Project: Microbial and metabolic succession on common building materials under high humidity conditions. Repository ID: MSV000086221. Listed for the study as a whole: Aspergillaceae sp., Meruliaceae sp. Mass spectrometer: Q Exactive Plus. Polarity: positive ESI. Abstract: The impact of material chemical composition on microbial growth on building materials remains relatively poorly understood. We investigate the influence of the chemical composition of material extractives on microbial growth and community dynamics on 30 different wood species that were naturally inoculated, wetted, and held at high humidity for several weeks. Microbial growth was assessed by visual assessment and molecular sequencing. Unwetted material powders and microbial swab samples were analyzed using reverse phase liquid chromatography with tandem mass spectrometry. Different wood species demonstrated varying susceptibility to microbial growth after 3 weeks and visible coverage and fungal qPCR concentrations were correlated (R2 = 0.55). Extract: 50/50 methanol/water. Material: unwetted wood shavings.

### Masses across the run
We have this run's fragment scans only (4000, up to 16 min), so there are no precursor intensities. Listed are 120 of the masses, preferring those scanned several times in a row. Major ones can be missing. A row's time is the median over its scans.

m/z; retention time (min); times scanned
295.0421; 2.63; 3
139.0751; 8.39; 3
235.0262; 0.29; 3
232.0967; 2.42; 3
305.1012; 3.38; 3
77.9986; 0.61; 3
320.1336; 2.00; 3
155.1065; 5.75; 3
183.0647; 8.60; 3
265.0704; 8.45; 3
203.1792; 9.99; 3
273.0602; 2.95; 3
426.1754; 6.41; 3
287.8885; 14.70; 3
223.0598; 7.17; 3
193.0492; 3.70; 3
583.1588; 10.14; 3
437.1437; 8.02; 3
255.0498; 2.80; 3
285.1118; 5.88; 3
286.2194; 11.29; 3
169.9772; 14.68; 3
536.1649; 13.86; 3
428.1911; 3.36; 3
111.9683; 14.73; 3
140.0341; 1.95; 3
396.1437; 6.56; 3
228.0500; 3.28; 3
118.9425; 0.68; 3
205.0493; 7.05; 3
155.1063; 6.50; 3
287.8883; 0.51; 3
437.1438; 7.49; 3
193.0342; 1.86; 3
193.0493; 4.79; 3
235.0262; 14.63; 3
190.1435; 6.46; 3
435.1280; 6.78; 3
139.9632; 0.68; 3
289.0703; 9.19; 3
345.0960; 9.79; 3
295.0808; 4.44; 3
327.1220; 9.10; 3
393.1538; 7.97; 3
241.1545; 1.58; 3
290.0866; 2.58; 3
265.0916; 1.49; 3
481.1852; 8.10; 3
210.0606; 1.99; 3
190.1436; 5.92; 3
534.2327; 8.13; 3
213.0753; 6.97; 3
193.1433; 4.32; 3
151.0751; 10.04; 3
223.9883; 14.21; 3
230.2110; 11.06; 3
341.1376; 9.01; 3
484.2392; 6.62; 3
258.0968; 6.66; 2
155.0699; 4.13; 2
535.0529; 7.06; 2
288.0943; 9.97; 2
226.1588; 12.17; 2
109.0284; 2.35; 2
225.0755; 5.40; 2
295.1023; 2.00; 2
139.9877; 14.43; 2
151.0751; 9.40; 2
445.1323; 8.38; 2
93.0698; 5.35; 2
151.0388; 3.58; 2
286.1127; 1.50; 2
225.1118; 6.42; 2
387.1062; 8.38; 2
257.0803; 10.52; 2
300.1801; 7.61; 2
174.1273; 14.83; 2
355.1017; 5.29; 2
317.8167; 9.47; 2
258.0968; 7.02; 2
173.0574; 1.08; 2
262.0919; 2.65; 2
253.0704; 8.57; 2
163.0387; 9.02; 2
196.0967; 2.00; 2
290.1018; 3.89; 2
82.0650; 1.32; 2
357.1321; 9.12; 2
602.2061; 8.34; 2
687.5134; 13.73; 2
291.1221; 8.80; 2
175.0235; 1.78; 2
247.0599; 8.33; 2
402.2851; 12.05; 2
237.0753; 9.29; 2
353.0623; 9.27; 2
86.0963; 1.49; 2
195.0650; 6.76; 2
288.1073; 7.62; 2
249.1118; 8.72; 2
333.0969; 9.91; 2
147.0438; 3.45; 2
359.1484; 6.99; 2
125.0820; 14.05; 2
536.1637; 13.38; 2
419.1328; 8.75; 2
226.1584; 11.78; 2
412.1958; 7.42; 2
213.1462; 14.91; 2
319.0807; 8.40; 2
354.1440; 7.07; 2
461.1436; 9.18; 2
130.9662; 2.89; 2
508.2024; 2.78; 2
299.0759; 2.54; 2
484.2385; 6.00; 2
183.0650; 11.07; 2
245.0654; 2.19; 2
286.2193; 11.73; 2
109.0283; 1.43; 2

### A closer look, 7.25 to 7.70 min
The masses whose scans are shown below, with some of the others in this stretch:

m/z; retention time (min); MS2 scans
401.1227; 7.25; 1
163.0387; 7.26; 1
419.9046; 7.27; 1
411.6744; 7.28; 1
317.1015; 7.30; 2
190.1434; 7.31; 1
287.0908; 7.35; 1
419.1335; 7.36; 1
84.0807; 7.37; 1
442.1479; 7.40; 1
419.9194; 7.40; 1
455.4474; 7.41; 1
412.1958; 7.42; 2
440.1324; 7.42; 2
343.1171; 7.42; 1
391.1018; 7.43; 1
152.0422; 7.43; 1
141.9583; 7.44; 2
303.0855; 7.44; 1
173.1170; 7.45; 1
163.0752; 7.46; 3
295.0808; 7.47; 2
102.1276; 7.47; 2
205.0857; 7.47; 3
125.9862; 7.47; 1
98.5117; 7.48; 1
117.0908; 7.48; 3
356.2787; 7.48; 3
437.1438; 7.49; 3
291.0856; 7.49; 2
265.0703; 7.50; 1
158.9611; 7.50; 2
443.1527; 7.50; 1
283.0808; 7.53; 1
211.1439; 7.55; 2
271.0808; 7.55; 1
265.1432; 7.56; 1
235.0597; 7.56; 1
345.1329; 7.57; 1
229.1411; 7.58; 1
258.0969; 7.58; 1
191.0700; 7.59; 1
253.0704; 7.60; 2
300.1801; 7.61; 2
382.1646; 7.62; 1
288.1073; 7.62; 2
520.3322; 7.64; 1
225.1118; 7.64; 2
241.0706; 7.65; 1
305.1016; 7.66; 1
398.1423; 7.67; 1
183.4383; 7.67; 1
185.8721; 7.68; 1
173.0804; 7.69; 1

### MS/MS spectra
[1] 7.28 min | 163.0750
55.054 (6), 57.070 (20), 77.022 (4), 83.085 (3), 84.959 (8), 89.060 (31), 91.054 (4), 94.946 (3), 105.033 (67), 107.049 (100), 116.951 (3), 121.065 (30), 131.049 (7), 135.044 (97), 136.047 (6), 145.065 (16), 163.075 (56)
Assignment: Ion formula C10H11O2+; adduct and structure open. Confidence 1.00.
Peaks:
55.054 = C4H7+ (loss of C6H4O2)
91.054 = C7H7+ (loss of C3H4O2)
105.033 = C7H5O+ (loss of C3H6O)
107.049 = C7H7O+ (loss of C3H4O)
121.065 = C8H9O+ (loss of C2H2O)
131.049 = C9H7O+ (loss of CH4O)
135.044 = C8H7O2+ (loss of C2H4)
145.065 = C10H9O+ (loss of H2O)
163.075 = C10H11O2+ precursor

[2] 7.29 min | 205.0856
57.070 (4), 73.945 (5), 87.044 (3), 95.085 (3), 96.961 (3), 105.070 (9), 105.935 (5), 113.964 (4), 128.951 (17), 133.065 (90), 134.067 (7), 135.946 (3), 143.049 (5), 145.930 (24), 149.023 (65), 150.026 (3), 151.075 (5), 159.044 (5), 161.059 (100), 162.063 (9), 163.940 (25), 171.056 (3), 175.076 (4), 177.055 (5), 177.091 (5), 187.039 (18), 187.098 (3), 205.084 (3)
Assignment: Ion formula C12H13O3+; adduct and structure open. A better scan would help confirm this. Confidence 0.98.
Peaks:
57.070 = C4H9+ (loss of C8H4O3)
105.070 = C8H9+ (loss of C4H4O3)
133.065 = C9H9O+ (loss of C3H4O2)
143.049 = C10H7O+ (loss of C2H6O2)
149.023 = C8H5O3+ (loss of C4H8)
151.075 = C9H11O2+ (loss of C3H2O)
159.044 = C10H7O2+ (loss of C2H6O)
161.059 = C10H9O2+ (loss of C2H4O)
175.076 = C11H11O2+ (loss of CH2O)
177.055 = C10H9O3+ (loss of C2H4)
177.091 = C11H13O2+ (loss of CO)
205.084 = C12H13O3+ precursor

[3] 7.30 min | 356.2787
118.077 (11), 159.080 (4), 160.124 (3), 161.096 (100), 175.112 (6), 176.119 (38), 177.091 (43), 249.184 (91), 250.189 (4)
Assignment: [M+NH4]+ of C20H34O4; best candidate, uncertain: 1,4-bis(2-tert-butylperoxypropan-2-yl)benzene, CC(C)(C)OOC(C)(C)c1ccc(C(C)(C)OOC(C)(C)C)cc1. Confidence 0.57.
Structure candidates for C20H34O4 [M+NH4]+, most likely first:
1,4-bis(2-tert-butylperoxypropan-2-yl)benzene, CC(C)(C)OOC(C)(C)c1ccc(C(C)(C)OOC(C)(C)C)cc1, p=57%
something else, p=43%
Peaks:
118.077 = C9H10+•
161.096 = C11H13O+
175.112 = C12H15O+
176.119 = C12H16O+•
177.091 = C11H13O2+

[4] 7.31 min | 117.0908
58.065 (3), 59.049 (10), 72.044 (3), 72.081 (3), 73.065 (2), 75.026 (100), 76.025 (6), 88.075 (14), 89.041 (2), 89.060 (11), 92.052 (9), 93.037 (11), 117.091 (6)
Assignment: Ion formula C6H13O2+; adduct and structure open. A better scan would help confirm this. Some main peaks are unassigned, so the spectrum may be mixed.

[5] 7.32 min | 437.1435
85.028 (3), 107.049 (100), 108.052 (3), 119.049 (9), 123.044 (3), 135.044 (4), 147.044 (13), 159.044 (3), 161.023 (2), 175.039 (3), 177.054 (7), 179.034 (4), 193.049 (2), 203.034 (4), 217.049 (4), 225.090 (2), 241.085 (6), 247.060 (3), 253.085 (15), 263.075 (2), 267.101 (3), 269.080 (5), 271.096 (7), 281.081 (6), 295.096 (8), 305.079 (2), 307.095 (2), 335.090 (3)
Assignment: Ion C21H25O10+, likely [M+H]+ of C21H24O10; structure open. Confidence 0.99. Likely class: Linear 1,3-diarylpropanoids.
Peaks:
107.049 = C7H7O+
119.049 = C8H7O+
135.044 = C8H7O2+
147.044 = C9H7O2+
177.054 = C10H9O3+
179.034 = C9H7O4+
203.034 = C11H7O4+
241.085 = C15H13O3+ (loss of C6H12O7)
253.085 = C16H13O3+ (loss of C5H12O7)
269.080 = C16H13O4+ (loss of C5H12O6)
271.096 = C16H15O4+ (loss of C5H10O6)
295.096 = C18H15O4+

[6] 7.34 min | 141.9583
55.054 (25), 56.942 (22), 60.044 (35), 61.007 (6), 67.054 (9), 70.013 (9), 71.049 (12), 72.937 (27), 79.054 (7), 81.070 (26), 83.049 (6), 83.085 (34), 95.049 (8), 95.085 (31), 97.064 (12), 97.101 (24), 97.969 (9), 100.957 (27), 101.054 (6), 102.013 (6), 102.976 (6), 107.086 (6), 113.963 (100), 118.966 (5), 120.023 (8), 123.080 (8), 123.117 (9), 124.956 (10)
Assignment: Likely iron adduct ion: FeC3H4NO2+. Confidence 0.97.

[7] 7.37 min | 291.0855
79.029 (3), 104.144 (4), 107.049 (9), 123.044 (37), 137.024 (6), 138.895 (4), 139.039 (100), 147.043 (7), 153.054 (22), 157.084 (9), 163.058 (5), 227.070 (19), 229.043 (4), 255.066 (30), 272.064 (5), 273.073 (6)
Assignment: Ion C15H15O6+, likely [M+H]+ of C15H14O6; structure open. Confidence 0.87.
Peaks:
107.049 = C7H7O+ (loss of C8H8O5)
123.044 = C7H7O2+ (loss of C8H8O4)
137.024 = C7H5O3+ (loss of C8H10O3)
139.039 = C7H7O3+ (loss of C8H8O3)
147.043 = C9H7O2+ (loss of C6H8O4)
153.054 = C8H9O3+ (loss of C7H6O3)
227.070 = C14H11O3+ (loss of CH2O2 + H2O)

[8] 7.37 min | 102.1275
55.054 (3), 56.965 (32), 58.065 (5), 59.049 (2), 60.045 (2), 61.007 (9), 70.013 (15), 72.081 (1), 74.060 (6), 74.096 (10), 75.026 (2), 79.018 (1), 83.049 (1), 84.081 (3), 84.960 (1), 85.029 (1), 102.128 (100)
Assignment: Ion formula C6H16N+; adduct and structure open.

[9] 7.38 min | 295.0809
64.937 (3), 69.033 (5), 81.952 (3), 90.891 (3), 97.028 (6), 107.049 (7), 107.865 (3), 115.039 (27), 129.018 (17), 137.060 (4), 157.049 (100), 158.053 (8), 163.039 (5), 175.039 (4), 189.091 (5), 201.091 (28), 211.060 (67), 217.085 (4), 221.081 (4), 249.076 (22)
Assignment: Ion formula C14H15O7+; adduct and structure open. Confidence 0.97.
Peaks:
69.033 = C4H5O+
97.028 = C5H5O2+ (loss of C9H10O5)
107.049 = C7H7O+ (loss of C7H8O6)
115.039 = C5H7O3+ (loss of C9H8O4)
129.018 = C5H5O4+ (loss of C9H10O3)
157.049 = C7H9O4+ (loss of C7H6O3)
163.039 = C9H7O3+ (loss of C5H8O4)
175.039 = C10H7O3+ (loss of C4H8O4)
189.091 = C12H13O2+ (loss of C2H2O5)
211.060 = C10H11O5+ (loss of C4H4O2)
221.081 = C12H13O4+ (loss of C2H2O3)
249.076 = C13H13O5+ (loss of CH2O2)

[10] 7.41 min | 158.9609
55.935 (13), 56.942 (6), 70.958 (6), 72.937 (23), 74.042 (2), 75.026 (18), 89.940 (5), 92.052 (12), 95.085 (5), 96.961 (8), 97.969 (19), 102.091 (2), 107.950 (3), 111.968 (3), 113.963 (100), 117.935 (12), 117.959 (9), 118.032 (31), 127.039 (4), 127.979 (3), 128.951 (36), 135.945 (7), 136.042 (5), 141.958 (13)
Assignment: Reads as inorganic or metal-containing ion. Confidence 0.80.

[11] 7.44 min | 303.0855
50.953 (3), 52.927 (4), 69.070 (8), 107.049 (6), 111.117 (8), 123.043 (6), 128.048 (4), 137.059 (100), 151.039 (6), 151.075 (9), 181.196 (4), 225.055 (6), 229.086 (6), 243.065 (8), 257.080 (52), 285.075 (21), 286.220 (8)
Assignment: Ion C16H15O6+, likely [M+H]+ of C16H14O6; structure open. Confidence 0.98.
Structure candidates for C16H14O6 [M+H]+, most likely first:
2,3',6-Trihydroxy-4'-methoxybenzylcoumaranone, COc1ccc(CC2(O)Oc3cc(O)ccc3C2=O)cc1O, p=31%
4'-Methoxy-2',3,7-trihydroxyisoflavanone, COc1ccc(C2(O)COc3cc(O)ccc3C2=O)c(O)c1, p=22%
COc1ccc(C2Oc3cccc(O)c3C(=O)C2O)cc1O, p=5%
ferreirin, COc1ccc(C2COc3cc(O)cc(O)c3C2=O)c(O)c1, p=3%
something else, p=39%
Peaks:
69.070 = C5H9+
107.049 = C7H7O+ (loss of C9H8O5)
123.043 = C7H7O2+ (loss of C9H8O4)
137.059 = C8H9O2+ (loss of C8H6O4)
151.039 = C8H7O3+ (loss of C8H8O3)
151.075 = C9H11O2+ (loss of C7H4O4)
225.055 = C14H9O3+ (loss of C2H6O3)
229.086 = C14H13O3+ (loss of C2H2O3)
243.065 = C14H11O4+ (loss of C2H4O2)
257.080 = C15H13O4+ (loss of CH2O2)
285.075 = C16H13O5+ (loss of H2O)

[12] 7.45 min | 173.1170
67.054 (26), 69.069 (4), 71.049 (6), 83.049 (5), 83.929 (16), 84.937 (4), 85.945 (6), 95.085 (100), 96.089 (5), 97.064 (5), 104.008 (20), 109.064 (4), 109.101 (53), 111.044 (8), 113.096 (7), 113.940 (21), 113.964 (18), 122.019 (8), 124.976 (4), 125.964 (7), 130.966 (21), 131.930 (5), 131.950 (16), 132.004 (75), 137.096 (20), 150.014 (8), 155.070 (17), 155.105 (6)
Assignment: Ion formula C9H17O3+; adduct and structure open. Another ion of the same compound would help confirm this.

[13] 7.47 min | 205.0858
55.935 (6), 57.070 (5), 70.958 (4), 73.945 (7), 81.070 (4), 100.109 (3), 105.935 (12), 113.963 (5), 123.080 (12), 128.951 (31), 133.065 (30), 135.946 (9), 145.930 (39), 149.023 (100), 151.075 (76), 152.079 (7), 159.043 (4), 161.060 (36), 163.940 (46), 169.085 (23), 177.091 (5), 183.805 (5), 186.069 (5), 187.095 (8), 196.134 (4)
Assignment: Ion formula probably C12H13O3+. Confidence 0.87.
Peaks:
57.070 = C4H9+ (loss of C8H4O3)
81.070 = C6H9+ (loss of C6H4O3)
123.080 = C8H11O+ (loss of C4H2O2)
133.065 = C9H9O+ (loss of C3H4O2)
149.023 = C8H5O3+ (loss of C4H8)
151.075 = C9H11O2+ (loss of C3H2O)
161.060 = C10H9O2+ (loss of C2H4O)
177.091 = C11H13O2+ (loss of CO)

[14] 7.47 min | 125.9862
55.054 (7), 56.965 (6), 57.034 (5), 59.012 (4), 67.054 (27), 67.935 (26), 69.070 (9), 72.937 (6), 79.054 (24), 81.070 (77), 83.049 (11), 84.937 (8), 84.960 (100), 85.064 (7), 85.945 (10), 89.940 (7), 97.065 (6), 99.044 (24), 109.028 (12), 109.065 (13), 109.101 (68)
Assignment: No formula scored well. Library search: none.

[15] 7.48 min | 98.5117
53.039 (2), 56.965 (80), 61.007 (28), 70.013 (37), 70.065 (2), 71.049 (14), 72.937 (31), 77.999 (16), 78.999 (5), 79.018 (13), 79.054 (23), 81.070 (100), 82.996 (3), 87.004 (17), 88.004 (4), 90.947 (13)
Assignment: No formula scored well. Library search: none.

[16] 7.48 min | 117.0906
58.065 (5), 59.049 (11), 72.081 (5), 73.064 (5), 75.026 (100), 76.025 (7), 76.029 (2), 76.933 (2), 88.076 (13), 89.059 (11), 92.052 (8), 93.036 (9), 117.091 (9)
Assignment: Ion formula C6H13O2+; adduct and structure open. A better scan would help confirm this. Some main peaks are unassigned, so the spectrum may be mixed.

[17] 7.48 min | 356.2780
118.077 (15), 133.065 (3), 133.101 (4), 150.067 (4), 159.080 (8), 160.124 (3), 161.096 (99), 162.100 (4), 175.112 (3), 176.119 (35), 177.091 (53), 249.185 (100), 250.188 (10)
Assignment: Ion formula probably C20H38NO4+. Confidence 0.78.
Peaks:
118.077 = C9H10+•
159.080 = C11H11O+
161.096 = C11H13O+
176.119 = C12H16O+•
177.091 = C11H13O2+

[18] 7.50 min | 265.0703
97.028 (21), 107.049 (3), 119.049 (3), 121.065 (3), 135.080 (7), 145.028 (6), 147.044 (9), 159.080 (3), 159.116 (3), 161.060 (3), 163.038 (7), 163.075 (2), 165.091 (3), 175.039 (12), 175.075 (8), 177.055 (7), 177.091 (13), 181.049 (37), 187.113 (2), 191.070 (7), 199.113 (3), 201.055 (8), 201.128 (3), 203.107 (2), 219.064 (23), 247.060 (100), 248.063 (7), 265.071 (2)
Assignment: Ion formula C13H13O6+; adduct and structure open. Confidence 0.99.
Peaks:
97.028 = C5H5O2+ (loss of C8H8O4)
135.080 = C9H11O+ (loss of C4H2O5)
145.028 = C9H5O2+ (loss of C4H8O4)
147.044 = C9H7O2+ (loss of C4H6O4)
163.038 = C9H7O3+ (loss of C4H6O3)
175.039 = C10H7O3+ (loss of C3H6O3)
175.075 = C11H11O2+ (loss of C2H2O4)
177.055 = C10H9O3+ (loss of C3H4O3)
177.091 = C11H13O2+ (loss of C2O4)
181.049 = C9H9O4+ (loss of C4H4O2)
191.070 = C11H11O3+ (loss of C2H2O3)
201.055 = C12H9O3+ (loss of CH2O2 + H2O)
219.064 = C12H11O4+ (loss of CH2O2)
247.060 = C13H11O5+ (loss of H2O)
265.071 = C13H13O6+ precursor

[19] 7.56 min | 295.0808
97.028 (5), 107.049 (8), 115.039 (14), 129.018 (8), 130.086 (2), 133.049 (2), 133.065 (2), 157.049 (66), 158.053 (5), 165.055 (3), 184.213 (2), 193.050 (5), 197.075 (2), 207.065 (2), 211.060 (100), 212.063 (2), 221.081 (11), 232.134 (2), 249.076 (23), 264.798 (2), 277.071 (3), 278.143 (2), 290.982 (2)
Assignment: Ion C14H15O7+, likely [M+H]+ of C14H14O7; structure open. Confidence 0.95.
Structure candidates for C14H14O7 [M+H]+, most likely first:
COCc1cc(=O)c(O)c(C(CC(=O)O)c2ccco2)o1 (in silico), p=9%
Pestalotine A, O=C1CC2C=CC(OC3C=COC4OC(=O)CC34)OC2O1, p=5%
Pestalotine B, O=C1CC2C(OC3C=COC4OC(=O)CC34)C=COC2O1, p=4%
something else, p=82%
Peaks:
97.028 = C5H5O2+ (loss of C9H10O5)
107.049 = C7H7O+ (loss of C7H8O6)
115.039 = C5H7O3+ (loss of C9H8O4)
129.018 = C5H5O4+ (loss of C9H10O3)
157.049 = C7H9O4+ (loss of C7H6O3)
193.050 = C10H9O4+ (loss of C4H6O3)
211.060 = C10H11O5+ (loss of C4H4O2)
221.081 = C12H13O4+ (loss of C2H2O3)
249.076 = C13H13O5+ (loss of CH2O2)

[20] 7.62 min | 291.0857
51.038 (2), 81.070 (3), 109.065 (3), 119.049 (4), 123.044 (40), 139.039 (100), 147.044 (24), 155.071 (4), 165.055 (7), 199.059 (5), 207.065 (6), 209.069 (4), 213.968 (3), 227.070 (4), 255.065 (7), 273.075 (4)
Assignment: C15H14O6, seen as [M+H]+. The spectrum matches epicatechin, Oc1cc(O)c2c(c1)OC(c1ccc(O)c(O)c1)C(O)C2 (MSI level 2). Ambiguous: 3`,4,4`,5,7-Pentahydroxyflavan (Oc1cc(O)c2c(c1)OC(c1ccc(O)c(O)c1)CC2O) fits too.
Peaks:
119.049 = C8H7O+ (loss of C7H8O5)
123.044 = C7H7O2+ (loss of C8H8O4)
139.039 = C7H7O3+ (loss of C8H8O3)
147.044 = C9H7O2+ (loss of C6H8O4)
165.055 = C9H9O3+ (loss of C6H6O3)
207.065 = C11H11O4+ (loss of C4H4O2)
273.075 = C15H13O5+ (loss of H2O)

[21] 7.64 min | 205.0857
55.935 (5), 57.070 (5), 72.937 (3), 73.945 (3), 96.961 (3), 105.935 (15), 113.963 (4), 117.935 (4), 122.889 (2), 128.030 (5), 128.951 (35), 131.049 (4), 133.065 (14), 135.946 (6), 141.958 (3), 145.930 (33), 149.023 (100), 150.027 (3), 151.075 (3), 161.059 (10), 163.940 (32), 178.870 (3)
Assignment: Ion formula probably C12H13O3+. Confidence 0.77.
Structure candidates for C12H14O4 [M+H-H2O]+, most likely first:
Monobutyl phthalate, CCCCOC(=O)c1ccccc1C(=O)O, p=15%
something else, p=85%
Peaks:
57.070 = C4H9+ (loss of C8H4O3)
133.065 = C9H9O+ (loss of C3H4O2)
149.023 = C8H5O3+ (loss of C4H8)
161.059 = C10H9O2+ (loss of C2H4O)

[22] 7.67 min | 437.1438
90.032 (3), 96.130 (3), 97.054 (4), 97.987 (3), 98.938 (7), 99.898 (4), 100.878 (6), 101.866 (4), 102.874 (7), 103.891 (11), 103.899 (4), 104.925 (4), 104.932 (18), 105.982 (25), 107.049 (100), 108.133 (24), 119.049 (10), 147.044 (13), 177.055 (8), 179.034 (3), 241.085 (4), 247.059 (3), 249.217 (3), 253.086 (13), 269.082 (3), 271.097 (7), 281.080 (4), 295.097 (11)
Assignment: Ion C21H25O10+, likely [M+H]+ of C21H24O10; structure open. Confidence 0.82.
Structure candidates for C21H24O10 [M+H]+, most likely first:
Phloridzin, O=C(CCc1ccc(O)cc1)c1c(O)cc(O)cc1OC1OC(CO)C(O)C(O)C1O, p=25%
Coatlin A, O=C(c1ccc(O)c(C2OC(CO)C(O)C(O)C2O)c1O)C(O)Cc1ccc(O)cc1, p=3%
something else, p=72%
Peaks:
107.049 = C7H7O+
119.049 = C8H7O+
147.044 = C9H7O2+
177.055 = C10H9O3+
241.085 = C15H13O3+ (loss of C6H12O7)
253.086 = C16H13O3+ (loss of C5H12O7)
271.097 = C16H15O4+ (loss of C5H10O6)
295.097 = C18H15O4+

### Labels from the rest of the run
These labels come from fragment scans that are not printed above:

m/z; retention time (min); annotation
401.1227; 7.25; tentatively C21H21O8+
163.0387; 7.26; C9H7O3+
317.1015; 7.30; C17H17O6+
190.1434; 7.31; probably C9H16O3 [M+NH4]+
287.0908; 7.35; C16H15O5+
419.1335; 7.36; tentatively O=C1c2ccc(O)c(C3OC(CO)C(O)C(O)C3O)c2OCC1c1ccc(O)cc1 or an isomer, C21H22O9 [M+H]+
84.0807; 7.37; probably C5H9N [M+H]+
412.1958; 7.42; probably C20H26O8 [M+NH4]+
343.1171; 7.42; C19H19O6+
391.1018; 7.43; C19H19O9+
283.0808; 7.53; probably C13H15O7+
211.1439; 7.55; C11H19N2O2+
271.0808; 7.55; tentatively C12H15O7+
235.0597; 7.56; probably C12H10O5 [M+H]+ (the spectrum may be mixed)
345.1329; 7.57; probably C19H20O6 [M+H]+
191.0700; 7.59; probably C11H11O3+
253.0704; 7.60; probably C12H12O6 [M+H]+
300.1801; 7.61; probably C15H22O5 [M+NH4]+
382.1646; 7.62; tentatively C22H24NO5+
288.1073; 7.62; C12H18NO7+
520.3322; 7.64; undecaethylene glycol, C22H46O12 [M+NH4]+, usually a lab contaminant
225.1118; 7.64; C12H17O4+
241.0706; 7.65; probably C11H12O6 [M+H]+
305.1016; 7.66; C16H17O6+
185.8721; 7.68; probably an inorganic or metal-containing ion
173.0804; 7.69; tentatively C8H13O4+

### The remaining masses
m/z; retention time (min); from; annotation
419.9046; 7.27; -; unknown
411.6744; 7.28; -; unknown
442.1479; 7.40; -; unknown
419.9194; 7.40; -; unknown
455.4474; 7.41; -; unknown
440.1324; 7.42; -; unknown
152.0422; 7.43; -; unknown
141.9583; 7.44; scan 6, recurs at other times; probably an iron adduct ion (perhaps background, or a peak's tail)
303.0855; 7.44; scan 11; probably C16H14O6 [M+H]+
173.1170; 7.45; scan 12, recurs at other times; probably C9H17O3+ (perhaps background, or a peak's tail)
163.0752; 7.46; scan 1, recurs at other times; C10H11O2+ (perhaps background, or a peak's tail)
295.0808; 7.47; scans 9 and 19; probably C14H14O7 [M+H]+
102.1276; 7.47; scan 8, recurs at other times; probably C6H16N+ (perhaps background, or a peak's tail)
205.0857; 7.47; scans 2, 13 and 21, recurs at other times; probably C12H13O3+ (perhaps background, or a peak's tail)
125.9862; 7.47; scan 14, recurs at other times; unknown (perhaps background, or a peak's tail)
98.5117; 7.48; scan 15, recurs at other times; unknown (perhaps background, or a peak's tail)
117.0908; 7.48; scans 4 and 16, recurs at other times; probably C6H13O2+ (the spectrum may be mixed) (perhaps background, or a peak's tail)
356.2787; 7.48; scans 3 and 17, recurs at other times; tentatively 1,4-bis(2-tert-butylperoxypropan-2-yl)benzene, C20H34O4 [M+NH4]+, usually a lab contaminant (perhaps background, or a peak's tail)
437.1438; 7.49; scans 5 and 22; probably C21H24O10 [M+H]+
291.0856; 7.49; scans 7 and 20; putatively epicatechin or an isomer, C15H14O6 [M+H]+
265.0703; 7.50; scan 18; C13H13O6+
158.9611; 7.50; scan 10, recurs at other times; probably an inorganic or metal-containing ion (perhaps background, or a peak's tail)
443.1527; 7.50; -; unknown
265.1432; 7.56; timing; probably [M+H-H2O]+ of the molecule that gives 300.1801 (C15H22O5)
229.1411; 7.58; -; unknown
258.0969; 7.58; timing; probably [M+NH4]+ of the molecule that gives 241.0706 (C11H12O6)
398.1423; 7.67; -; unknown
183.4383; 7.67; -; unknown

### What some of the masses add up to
- At 7.61 min, 2 masses probably come from one molecule, C15H22O5: 300.1801 [M+NH4]+ and 265.1432 [M+H-H2O]+.
- At 7.65 min, 2 masses probably come from one molecule, C11H12O6: 241.0706 [M+H]+ and 258.0969 [M+NH4]+.